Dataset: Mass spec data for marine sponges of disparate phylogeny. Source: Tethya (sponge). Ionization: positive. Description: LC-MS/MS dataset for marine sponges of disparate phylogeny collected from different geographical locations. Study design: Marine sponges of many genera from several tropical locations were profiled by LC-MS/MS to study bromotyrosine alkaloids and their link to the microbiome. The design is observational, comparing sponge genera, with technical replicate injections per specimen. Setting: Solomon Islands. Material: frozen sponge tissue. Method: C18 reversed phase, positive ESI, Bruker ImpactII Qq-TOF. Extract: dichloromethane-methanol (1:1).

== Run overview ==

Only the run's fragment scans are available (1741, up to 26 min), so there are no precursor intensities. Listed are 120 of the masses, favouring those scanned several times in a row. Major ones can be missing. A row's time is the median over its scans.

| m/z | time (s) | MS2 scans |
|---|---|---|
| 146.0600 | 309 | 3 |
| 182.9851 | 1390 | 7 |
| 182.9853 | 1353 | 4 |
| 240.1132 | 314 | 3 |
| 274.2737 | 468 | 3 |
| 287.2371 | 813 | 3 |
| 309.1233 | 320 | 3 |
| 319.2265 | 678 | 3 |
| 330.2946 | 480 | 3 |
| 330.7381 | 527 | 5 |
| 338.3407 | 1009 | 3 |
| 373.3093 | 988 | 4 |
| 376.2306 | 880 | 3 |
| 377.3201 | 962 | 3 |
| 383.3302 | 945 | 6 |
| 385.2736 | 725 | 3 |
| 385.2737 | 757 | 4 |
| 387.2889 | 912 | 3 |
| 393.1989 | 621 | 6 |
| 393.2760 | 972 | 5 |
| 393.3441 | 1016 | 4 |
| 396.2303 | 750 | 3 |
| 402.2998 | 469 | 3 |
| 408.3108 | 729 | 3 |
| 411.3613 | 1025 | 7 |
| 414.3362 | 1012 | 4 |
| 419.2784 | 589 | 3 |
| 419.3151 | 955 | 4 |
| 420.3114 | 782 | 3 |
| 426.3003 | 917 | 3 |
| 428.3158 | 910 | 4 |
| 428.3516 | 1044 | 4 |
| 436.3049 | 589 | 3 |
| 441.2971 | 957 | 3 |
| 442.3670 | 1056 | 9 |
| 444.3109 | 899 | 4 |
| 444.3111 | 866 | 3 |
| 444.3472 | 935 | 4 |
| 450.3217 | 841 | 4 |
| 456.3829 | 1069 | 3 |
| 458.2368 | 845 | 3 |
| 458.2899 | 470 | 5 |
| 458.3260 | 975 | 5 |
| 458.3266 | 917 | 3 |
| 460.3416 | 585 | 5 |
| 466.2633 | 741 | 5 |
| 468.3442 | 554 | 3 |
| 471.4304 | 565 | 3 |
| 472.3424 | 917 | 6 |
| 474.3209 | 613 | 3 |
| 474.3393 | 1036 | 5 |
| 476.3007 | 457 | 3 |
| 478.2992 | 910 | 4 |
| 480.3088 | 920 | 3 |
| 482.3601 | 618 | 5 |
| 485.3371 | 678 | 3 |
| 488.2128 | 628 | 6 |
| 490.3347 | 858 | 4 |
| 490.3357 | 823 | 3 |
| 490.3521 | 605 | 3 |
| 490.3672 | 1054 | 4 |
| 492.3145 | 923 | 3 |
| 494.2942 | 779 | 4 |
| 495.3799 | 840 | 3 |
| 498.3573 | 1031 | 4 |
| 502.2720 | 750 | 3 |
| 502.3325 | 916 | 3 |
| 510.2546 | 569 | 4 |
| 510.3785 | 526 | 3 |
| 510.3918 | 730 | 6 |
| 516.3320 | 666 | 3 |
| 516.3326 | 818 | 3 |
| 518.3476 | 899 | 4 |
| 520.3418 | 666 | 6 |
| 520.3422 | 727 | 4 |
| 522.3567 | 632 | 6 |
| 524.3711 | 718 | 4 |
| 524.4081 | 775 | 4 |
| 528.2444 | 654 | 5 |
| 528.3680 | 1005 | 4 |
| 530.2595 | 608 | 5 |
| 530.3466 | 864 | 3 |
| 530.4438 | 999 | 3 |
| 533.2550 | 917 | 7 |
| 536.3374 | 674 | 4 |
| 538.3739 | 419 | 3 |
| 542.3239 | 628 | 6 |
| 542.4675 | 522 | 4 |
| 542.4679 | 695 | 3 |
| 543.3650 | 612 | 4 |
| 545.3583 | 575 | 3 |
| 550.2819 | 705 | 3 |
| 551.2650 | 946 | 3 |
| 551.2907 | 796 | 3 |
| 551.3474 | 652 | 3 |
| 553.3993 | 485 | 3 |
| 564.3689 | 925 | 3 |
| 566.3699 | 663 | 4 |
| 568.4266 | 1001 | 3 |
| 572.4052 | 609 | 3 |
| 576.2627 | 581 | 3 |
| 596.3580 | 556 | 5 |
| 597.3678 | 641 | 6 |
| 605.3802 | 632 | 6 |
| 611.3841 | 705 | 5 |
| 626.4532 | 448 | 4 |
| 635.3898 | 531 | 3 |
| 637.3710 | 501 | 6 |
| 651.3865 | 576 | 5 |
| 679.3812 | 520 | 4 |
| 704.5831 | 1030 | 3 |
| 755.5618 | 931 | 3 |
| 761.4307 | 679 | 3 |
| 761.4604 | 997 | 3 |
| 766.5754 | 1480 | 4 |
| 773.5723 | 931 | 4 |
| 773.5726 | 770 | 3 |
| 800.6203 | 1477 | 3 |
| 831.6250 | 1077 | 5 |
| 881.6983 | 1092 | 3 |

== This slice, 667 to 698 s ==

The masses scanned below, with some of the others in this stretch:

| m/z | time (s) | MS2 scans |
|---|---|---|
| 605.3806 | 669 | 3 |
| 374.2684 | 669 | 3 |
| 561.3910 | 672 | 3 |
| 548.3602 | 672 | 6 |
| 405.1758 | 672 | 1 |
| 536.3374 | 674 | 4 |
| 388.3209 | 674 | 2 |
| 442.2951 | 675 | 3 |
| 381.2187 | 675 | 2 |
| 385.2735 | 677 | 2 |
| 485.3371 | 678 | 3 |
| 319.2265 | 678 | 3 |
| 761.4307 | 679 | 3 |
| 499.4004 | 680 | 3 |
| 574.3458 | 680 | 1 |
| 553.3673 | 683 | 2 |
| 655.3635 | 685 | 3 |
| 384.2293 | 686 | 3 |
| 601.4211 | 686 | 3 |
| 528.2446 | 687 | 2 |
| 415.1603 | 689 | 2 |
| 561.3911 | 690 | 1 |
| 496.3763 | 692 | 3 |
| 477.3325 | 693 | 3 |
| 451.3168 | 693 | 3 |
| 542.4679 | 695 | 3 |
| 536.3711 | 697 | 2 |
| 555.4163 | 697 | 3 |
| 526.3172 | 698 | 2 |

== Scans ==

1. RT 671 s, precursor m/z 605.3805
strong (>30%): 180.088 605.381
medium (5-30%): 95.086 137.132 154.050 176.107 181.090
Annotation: Small ions: 95.086 C7H11+.

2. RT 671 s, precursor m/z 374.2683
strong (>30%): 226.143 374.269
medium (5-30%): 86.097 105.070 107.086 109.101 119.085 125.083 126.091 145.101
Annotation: Ion C23H36NO3+, likely [M+H]+ of C23H35NO3; structure open.
Annotated peaks: 374.269 C23H36NO3+ (precursor) | 226.143 C12H20NO3+ | 145.101 C11H13+ | 126.091 C7H12NO+ | 119.085 C9H11+ | 109.101 C8H13+ | 107.086 C8H11+ | 105.070 C8H9+ | 86.097 C5H12N+

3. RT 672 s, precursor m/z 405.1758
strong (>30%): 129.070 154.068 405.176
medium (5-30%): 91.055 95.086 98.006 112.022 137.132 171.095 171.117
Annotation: Small ions: 171.117 C13H15+, 129.070 C10H9+, 95.086 C7H11+, 91.055 C7H7+. Commonly read as 91.055 (benzyl or tropylium), though other structures fit.

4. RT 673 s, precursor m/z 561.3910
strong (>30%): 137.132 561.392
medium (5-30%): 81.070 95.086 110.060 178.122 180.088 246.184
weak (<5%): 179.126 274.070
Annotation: Small ions: 95.086 C7H11+, 81.070 C6H9+. Tentative formulas, best first: C32H53N2O6+, score 0.18.

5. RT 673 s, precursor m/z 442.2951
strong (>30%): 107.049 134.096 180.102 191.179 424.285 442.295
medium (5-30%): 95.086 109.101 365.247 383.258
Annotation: The ion is C27H40NO4+. Likely class: Macrolide lactams.
Annotated peaks: 442.295 C27H40NO4+ (precursor) | 424.285 C27H38NO3+ (loss of H2O) | 383.258 C25H35O3+ (loss of C2H5NO) | 365.247 C25H33O2+ (loss of C2H7NO2) | 191.179 C14H23+ | 180.102 C10H14NO2+ | 134.096 C9H12N+ | 109.101 C8H13+ | 107.049 C7H7O+ | 95.086 C7H11+

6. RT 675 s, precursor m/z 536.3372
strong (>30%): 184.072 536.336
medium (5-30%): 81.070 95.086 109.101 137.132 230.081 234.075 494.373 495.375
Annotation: Small ions: 109.101 C8H13+, 95.086 C7H11+, 81.070 C6H9+. Tentative formulas, best first: C33H46NO5+, score 0.19.

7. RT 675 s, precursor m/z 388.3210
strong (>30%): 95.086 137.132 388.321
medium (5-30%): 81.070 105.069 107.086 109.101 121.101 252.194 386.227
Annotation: The ion is C25H42NO2+. Likely class: Prenol lipids.
Annotated peaks: 388.321 C25H42NO2+ (precursor) | 252.194 C15H26NO2+ | 109.101 C8H13+ | 107.086 C8H11+ | 105.069 C8H9+ | 95.086 C7H11+ | 81.070 C6H9+

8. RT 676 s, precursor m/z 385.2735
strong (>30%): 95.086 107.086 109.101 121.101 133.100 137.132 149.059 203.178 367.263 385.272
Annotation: The ion is C25H37O3+. Likely class: Prenol lipids.
Annotated peaks: 385.272 C25H37O3+ (precursor) | 367.263 C25H35O2+ (loss of H2O) | 203.178 C15H23+ | 149.059 C9H9O2+ | 133.100 C10H13+ | 109.101 C8H13+ | 107.086 C8H11+ | 95.086 C7H11+

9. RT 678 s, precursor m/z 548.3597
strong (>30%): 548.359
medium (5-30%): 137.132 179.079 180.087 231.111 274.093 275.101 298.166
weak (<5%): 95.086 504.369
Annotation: Precursor loses CO2 to 504.369. Tentative formulas, best first: C31H50NO7+, score 0.57. Under C31H50NO7+: assigned product ions: 504.369 C30H50NO5+, 298.166 C15H24NO5+, 274.093 C11H16NO7+, 180.087 C6H14NO5+, 95.086 C7H11+.

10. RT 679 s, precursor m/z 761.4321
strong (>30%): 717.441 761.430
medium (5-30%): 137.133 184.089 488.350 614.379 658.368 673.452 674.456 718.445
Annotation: Precursor loses CO2 to 717.441.

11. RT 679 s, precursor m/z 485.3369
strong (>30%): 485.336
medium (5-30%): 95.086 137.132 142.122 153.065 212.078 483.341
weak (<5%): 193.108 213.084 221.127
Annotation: Ion C29H45N2O4+, likely [M+H]+ of C29H44N2O4; structure open.
Annotated peaks: 485.336 C29H45N2O4+ (precursor) | 221.127 C12H17N2O2+ | 153.065 C7H9N2O2+ | 142.122 C8H16NO+ | 95.086 C7H11+

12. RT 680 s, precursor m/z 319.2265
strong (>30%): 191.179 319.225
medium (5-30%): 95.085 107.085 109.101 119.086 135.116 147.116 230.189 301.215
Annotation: The ion is C20H31O3+.
Annotated peaks: 319.225 C20H31O3+ (precursor) | 301.215 C20H29O2+ (loss of H2O) | 191.179 C14H23+ | 147.116 C11H15+ | 119.086 C9H11+ | 109.101 C8H13+ | 107.085 C8H11+ | 95.085 C7H11+

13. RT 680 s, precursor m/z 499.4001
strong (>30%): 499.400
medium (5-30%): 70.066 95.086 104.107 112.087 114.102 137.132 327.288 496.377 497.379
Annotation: Small ions: 104.107 C5H14NO+, 95.086 C7H11+, 70.066 C4H8N+. Commonly read as 104.107 (choline), 70.066 (proline immonium), though other structures fit.

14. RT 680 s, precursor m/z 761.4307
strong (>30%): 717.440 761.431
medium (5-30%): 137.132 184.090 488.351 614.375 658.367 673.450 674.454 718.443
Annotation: Precursor loses CO2 to 717.440.

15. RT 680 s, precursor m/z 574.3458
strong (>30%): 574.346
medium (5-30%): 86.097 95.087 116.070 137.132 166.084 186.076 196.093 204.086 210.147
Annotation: Ion formula probably C26H48N5O9+. The call may need more than this one scan.
Annotated peaks: 574.346 C26H48N5O9+ (precursor) | 204.086 C8H14NO5+ | 196.093 C5H14N3O5+ | 116.070 C5H10NO2+ | 95.087 C7H11+ | 86.097 C5H12N+

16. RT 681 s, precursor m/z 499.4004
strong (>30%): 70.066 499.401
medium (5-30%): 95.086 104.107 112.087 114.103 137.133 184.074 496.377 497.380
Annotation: Small ions: 104.107 C5H14NO+, 95.086 C7H11+, 70.066 C4H8N+. Commonly read as 104.107 (choline), 70.066 (proline immonium), though other structures fit.

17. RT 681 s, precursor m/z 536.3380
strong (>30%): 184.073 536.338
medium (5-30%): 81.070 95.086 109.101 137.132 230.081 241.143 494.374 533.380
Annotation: Small ions: 109.101 C8H13+, 95.086 C7H11+, 81.070 C6H9+. Tentative formulas, best first: C33H46NO5+, score 0.19.

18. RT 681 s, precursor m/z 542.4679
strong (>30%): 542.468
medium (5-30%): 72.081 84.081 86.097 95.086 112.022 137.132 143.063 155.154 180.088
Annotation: Small ions: 155.154 C9H19N2+, 95.086 C7H11+, 86.097 C5H12N+, 84.081 C5H10N+, 72.081 C4H10N+. Commonly read as 86.097 (leucine or isoleucine immonium), 84.081 (lysine or pipecolate immonium), though other structures fit.

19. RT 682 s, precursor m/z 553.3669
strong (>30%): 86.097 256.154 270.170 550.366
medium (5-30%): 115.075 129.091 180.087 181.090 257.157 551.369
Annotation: Small ions: 86.097 C5H12N+. Commonly read as 86.097 (leucine or isoleucine immonium), though other structures fit.

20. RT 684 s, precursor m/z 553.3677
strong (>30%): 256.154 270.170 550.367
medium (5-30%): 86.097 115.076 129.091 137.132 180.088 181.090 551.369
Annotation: Small ions: 86.097 C5H12N+. Commonly read as 86.097 (leucine or isoleucine immonium), though other structures fit.

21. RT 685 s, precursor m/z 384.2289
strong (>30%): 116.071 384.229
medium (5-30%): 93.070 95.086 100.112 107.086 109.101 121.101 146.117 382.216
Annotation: Small ions: 116.071 C5H10NO2+, 109.101 C8H13+, 107.086 C8H11+, 100.112 C6H14N+, 95.086 C7H11+, 93.070 C7H9+. Tentative formulas, best first: C22H30N3O3+, score 0.20; C20H35NO4P+, score 0.12.

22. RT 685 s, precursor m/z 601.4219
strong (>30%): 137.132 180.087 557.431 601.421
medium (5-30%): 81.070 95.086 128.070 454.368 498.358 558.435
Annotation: Precursor loses CO2 to 557.431. Small ions: 95.086 C7H11+, 81.070 C6H9+. Tentative formulas, best first: C35H57N2O6+, score 0.09.

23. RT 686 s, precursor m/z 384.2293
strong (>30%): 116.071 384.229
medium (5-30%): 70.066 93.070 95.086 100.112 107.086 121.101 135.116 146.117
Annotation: Small ions: 116.071 C5H10NO2+, 107.086 C8H11+, 100.112 C6H14N+, 95.086 C7H11+, 93.070 C7H9+, 70.066 C4H8N+. Commonly read as 70.066 (proline immonium), though other structures fit. Tentative formulas, best first: C20H35NO4P+, score 0.18; C22H30N3O3+, score 0.09.

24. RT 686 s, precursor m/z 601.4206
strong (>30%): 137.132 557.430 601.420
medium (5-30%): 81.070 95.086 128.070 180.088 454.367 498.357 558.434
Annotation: Precursor loses CO2 to 557.430. Small ions: 95.086 C7H11+, 81.070 C6H9+. Tentative formulas, best first: C35H57N2O6+, score 0.09.

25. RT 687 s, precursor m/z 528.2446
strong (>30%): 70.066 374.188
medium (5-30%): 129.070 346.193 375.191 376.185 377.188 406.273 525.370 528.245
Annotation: Small ions: 129.070 C10H9+, 70.066 C4H8N+. Commonly read as 70.066 (proline immonium), though other structures fit.

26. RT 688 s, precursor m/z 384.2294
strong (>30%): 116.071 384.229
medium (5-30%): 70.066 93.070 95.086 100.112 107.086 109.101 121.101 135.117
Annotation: Small ions: 116.071 C5H10NO2+, 109.101 C8H13+, 107.086 C8H11+, 100.112 C6H14N+, 95.086 C7H11+, 93.070 C7H9+, 70.066 C4H8N+. Commonly read as 70.066 (proline immonium), though other structures fit. Tentative formulas, best first: C20H35NO4P+, score 0.18.

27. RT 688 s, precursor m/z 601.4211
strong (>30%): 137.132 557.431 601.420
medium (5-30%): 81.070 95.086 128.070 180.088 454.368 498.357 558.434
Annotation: Precursor loses CO2 to 557.431. Small ions: 95.086 C7H11+, 81.070 C6H9+. Tentative formulas, best first: C35H57N2O6+, score 0.09.

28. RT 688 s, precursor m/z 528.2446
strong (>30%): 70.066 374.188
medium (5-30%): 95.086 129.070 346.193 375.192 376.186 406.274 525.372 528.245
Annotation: Small ions: 129.070 C10H9+, 95.086 C7H11+, 70.066 C4H8N+. Commonly read as 70.066 (proline immonium), though other structures fit.

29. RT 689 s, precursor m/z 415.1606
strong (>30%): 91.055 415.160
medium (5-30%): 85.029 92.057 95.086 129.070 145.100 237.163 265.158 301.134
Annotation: Precursor loses C12H20O10 to 91.055. Small ions: 129.070 C10H9+, 95.086 C7H11+, 91.055 C7H7+, 85.029 C4H5O2+. Commonly read as 91.055 (benzyl or tropylium), though other structures fit.

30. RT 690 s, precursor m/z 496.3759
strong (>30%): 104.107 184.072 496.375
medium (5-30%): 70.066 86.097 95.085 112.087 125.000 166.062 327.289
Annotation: A weak lead: LPC O-17:0, C25H54NO6P, [M+H]+. A better scan would help confirm this.
Annotated peaks: 496.375 C25H55NO6P+ (precursor) | 327.289 C20H39O3+ | 184.072 C5H15NO4P+ | 166.062 C5H13NO3P+ | 125.000 C2H6O4P+ | 104.107 C5H14NO+ | 95.085 C7H11+ | 86.097 C5H12N+ | 70.066 C4H8N+

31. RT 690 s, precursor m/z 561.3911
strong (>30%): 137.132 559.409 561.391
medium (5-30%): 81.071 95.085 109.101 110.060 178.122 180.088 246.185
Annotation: Small ions: 109.101 C8H13+, 95.085 C7H11+, 81.071 C6H9+.

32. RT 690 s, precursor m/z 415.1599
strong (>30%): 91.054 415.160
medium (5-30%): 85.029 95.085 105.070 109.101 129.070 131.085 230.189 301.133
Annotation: Precursor loses C12H20O10 to 91.054. Small ions: 131.085 C10H11+, 129.070 C10H9+, 109.101 C8H13+, 105.070 C8H9+, 95.085 C7H11+, 91.054 C7H7+, 85.029 C4H5O2+. Commonly read as 91.054 (benzyl or tropylium), though other structures fit.

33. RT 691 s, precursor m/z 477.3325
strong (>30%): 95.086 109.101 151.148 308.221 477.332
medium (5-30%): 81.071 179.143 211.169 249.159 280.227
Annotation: Ion formula probably C30H46NaO3+. Another ion of the same compound would help confirm this.
Annotated peaks: 477.332 C30H46NaO3+ (precursor) | 211.169 C13H23O2+ | 179.143 C12H19O+ | 151.148 C11H19+ | 109.101 C8H13+ | 95.086 C7H11+ | 81.071 C6H9+

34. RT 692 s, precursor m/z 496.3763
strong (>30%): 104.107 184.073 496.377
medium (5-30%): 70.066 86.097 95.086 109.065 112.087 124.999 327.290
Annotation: A weak lead: LPC O-17:0, C25H54NO6P, [M+H]+.
Annotated peaks: 496.377 C25H55NO6P+ (precursor) | 327.290 C20H39O3+ | 184.073 C5H15NO4P+ | 124.999 C2H6O4P+ | 109.065 C7H9O+ | 104.107 C5H14NO+ | 95.086 C7H11+ | 86.097 C5H12N+ | 70.066 C4H8N+

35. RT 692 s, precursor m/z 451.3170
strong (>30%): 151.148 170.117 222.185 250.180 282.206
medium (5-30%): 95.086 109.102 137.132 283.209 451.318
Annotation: Ion formula probably C25H43N2O5+.
Annotated peaks: 282.206 C16H28NO3+ | 250.180 C15H24NO2+ | 222.185 C14H24NO+ | 170.117 C9H16NO2+ | 151.148 C11H19+ | 109.102 C8H13+ | 95.086 C7H11+

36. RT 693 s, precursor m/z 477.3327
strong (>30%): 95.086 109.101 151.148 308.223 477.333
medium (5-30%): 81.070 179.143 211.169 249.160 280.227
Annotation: Ion formula probably C30H46NaO3+. Another ion of the same compound would help confirm this.
Annotated peaks: 477.333 C30H46NaO3+ (precursor) | 211.169 C13H23O2+ | 179.143 C12H19O+ | 151.148 C11H19+ | 109.101 C8H13+ | 95.086 C7H11+ | 81.070 C6H9+

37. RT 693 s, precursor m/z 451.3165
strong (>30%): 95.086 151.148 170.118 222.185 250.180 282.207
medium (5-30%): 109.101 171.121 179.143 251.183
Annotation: Ion formula probably C25H43N2O5+.
Annotated peaks: 282.207 C16H28NO3+ | 250.180 C15H24NO2+ | 222.185 C14H24NO+ | 179.143 C12H19O+ | 170.118 C9H16NO2+ | 151.148 C11H19+ | 109.101 C8H13+ | 95.086 C7H11+

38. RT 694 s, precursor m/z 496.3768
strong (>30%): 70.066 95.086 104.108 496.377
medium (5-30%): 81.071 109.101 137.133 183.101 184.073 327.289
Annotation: A weak lead: LPC O-17:0, C25H54NO6P, [M+H]+. A better scan would help confirm this.
Annotated peaks: 496.377 C25H55NO6P+ (precursor) | 327.289 C20H39O3+ | 184.073 C5H15NO4P+ | 183.101 C10H15O3+ | 109.101 C8H13+ | 104.108 C5H14NO+ | 95.086 C7H11+ | 81.071 C6H9+ | 70.066 C4H8N+

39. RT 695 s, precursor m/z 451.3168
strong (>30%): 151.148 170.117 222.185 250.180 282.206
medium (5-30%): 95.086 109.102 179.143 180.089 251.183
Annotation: Ion formula probably C25H43N2O5+.
Annotated peaks: 282.206 C16H28NO3+ | 250.180 C15H24NO2+ | 222.185 C14H24NO+ | 179.143 C12H19O+ | 170.117 C9H16NO2+ | 151.148 C11H19+ | 109.102 C8H13+ | 95.086 C7H11+

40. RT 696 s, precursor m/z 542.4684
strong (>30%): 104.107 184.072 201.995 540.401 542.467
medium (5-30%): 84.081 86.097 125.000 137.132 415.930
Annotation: Small ions: 104.107 C5H14NO+, 86.097 C5H12N+, 84.081 C5H10N+. Commonly read as 104.107 (choline), 84.081 (lysine or pipecolate immonium), though other structures fit.

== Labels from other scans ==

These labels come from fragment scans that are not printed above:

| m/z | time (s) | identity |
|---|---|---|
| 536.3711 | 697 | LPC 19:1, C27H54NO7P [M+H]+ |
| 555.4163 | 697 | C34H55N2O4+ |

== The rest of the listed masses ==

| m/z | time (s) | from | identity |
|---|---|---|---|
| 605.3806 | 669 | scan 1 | no label |
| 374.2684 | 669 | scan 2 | probably C23H35NO3 [M+H]+ |
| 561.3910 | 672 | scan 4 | no label |
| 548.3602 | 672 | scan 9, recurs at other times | no label (perhaps background, or a peak's tail) |
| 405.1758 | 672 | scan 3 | no label |
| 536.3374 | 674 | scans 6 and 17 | no label |
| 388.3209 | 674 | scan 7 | C25H42NO2+ |
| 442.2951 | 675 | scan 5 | C27H40NO4+ |
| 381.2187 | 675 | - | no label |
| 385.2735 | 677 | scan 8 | C25H37O3+ |
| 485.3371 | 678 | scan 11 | probably C29H44N2O4 [M+H]+ |
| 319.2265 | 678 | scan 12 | C20H31O3+ |
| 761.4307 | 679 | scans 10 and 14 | no label |
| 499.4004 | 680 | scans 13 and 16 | no label |
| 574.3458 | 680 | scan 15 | tentatively C26H48N5O9+ |
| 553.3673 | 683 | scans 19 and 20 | no label |
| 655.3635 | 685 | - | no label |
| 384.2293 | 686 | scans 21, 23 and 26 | no label |
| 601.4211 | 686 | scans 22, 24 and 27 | no label |
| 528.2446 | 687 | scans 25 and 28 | no label |
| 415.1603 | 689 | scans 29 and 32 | no label |
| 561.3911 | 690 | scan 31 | no label |
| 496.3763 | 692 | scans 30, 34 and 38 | tentatively LPC O-17:0, C25H54NO6P [M+H]+ |
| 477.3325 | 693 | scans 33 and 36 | tentatively C30H46NaO3+ |
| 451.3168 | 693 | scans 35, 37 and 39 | tentatively C25H43N2O5+ |
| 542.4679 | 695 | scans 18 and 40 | no label |
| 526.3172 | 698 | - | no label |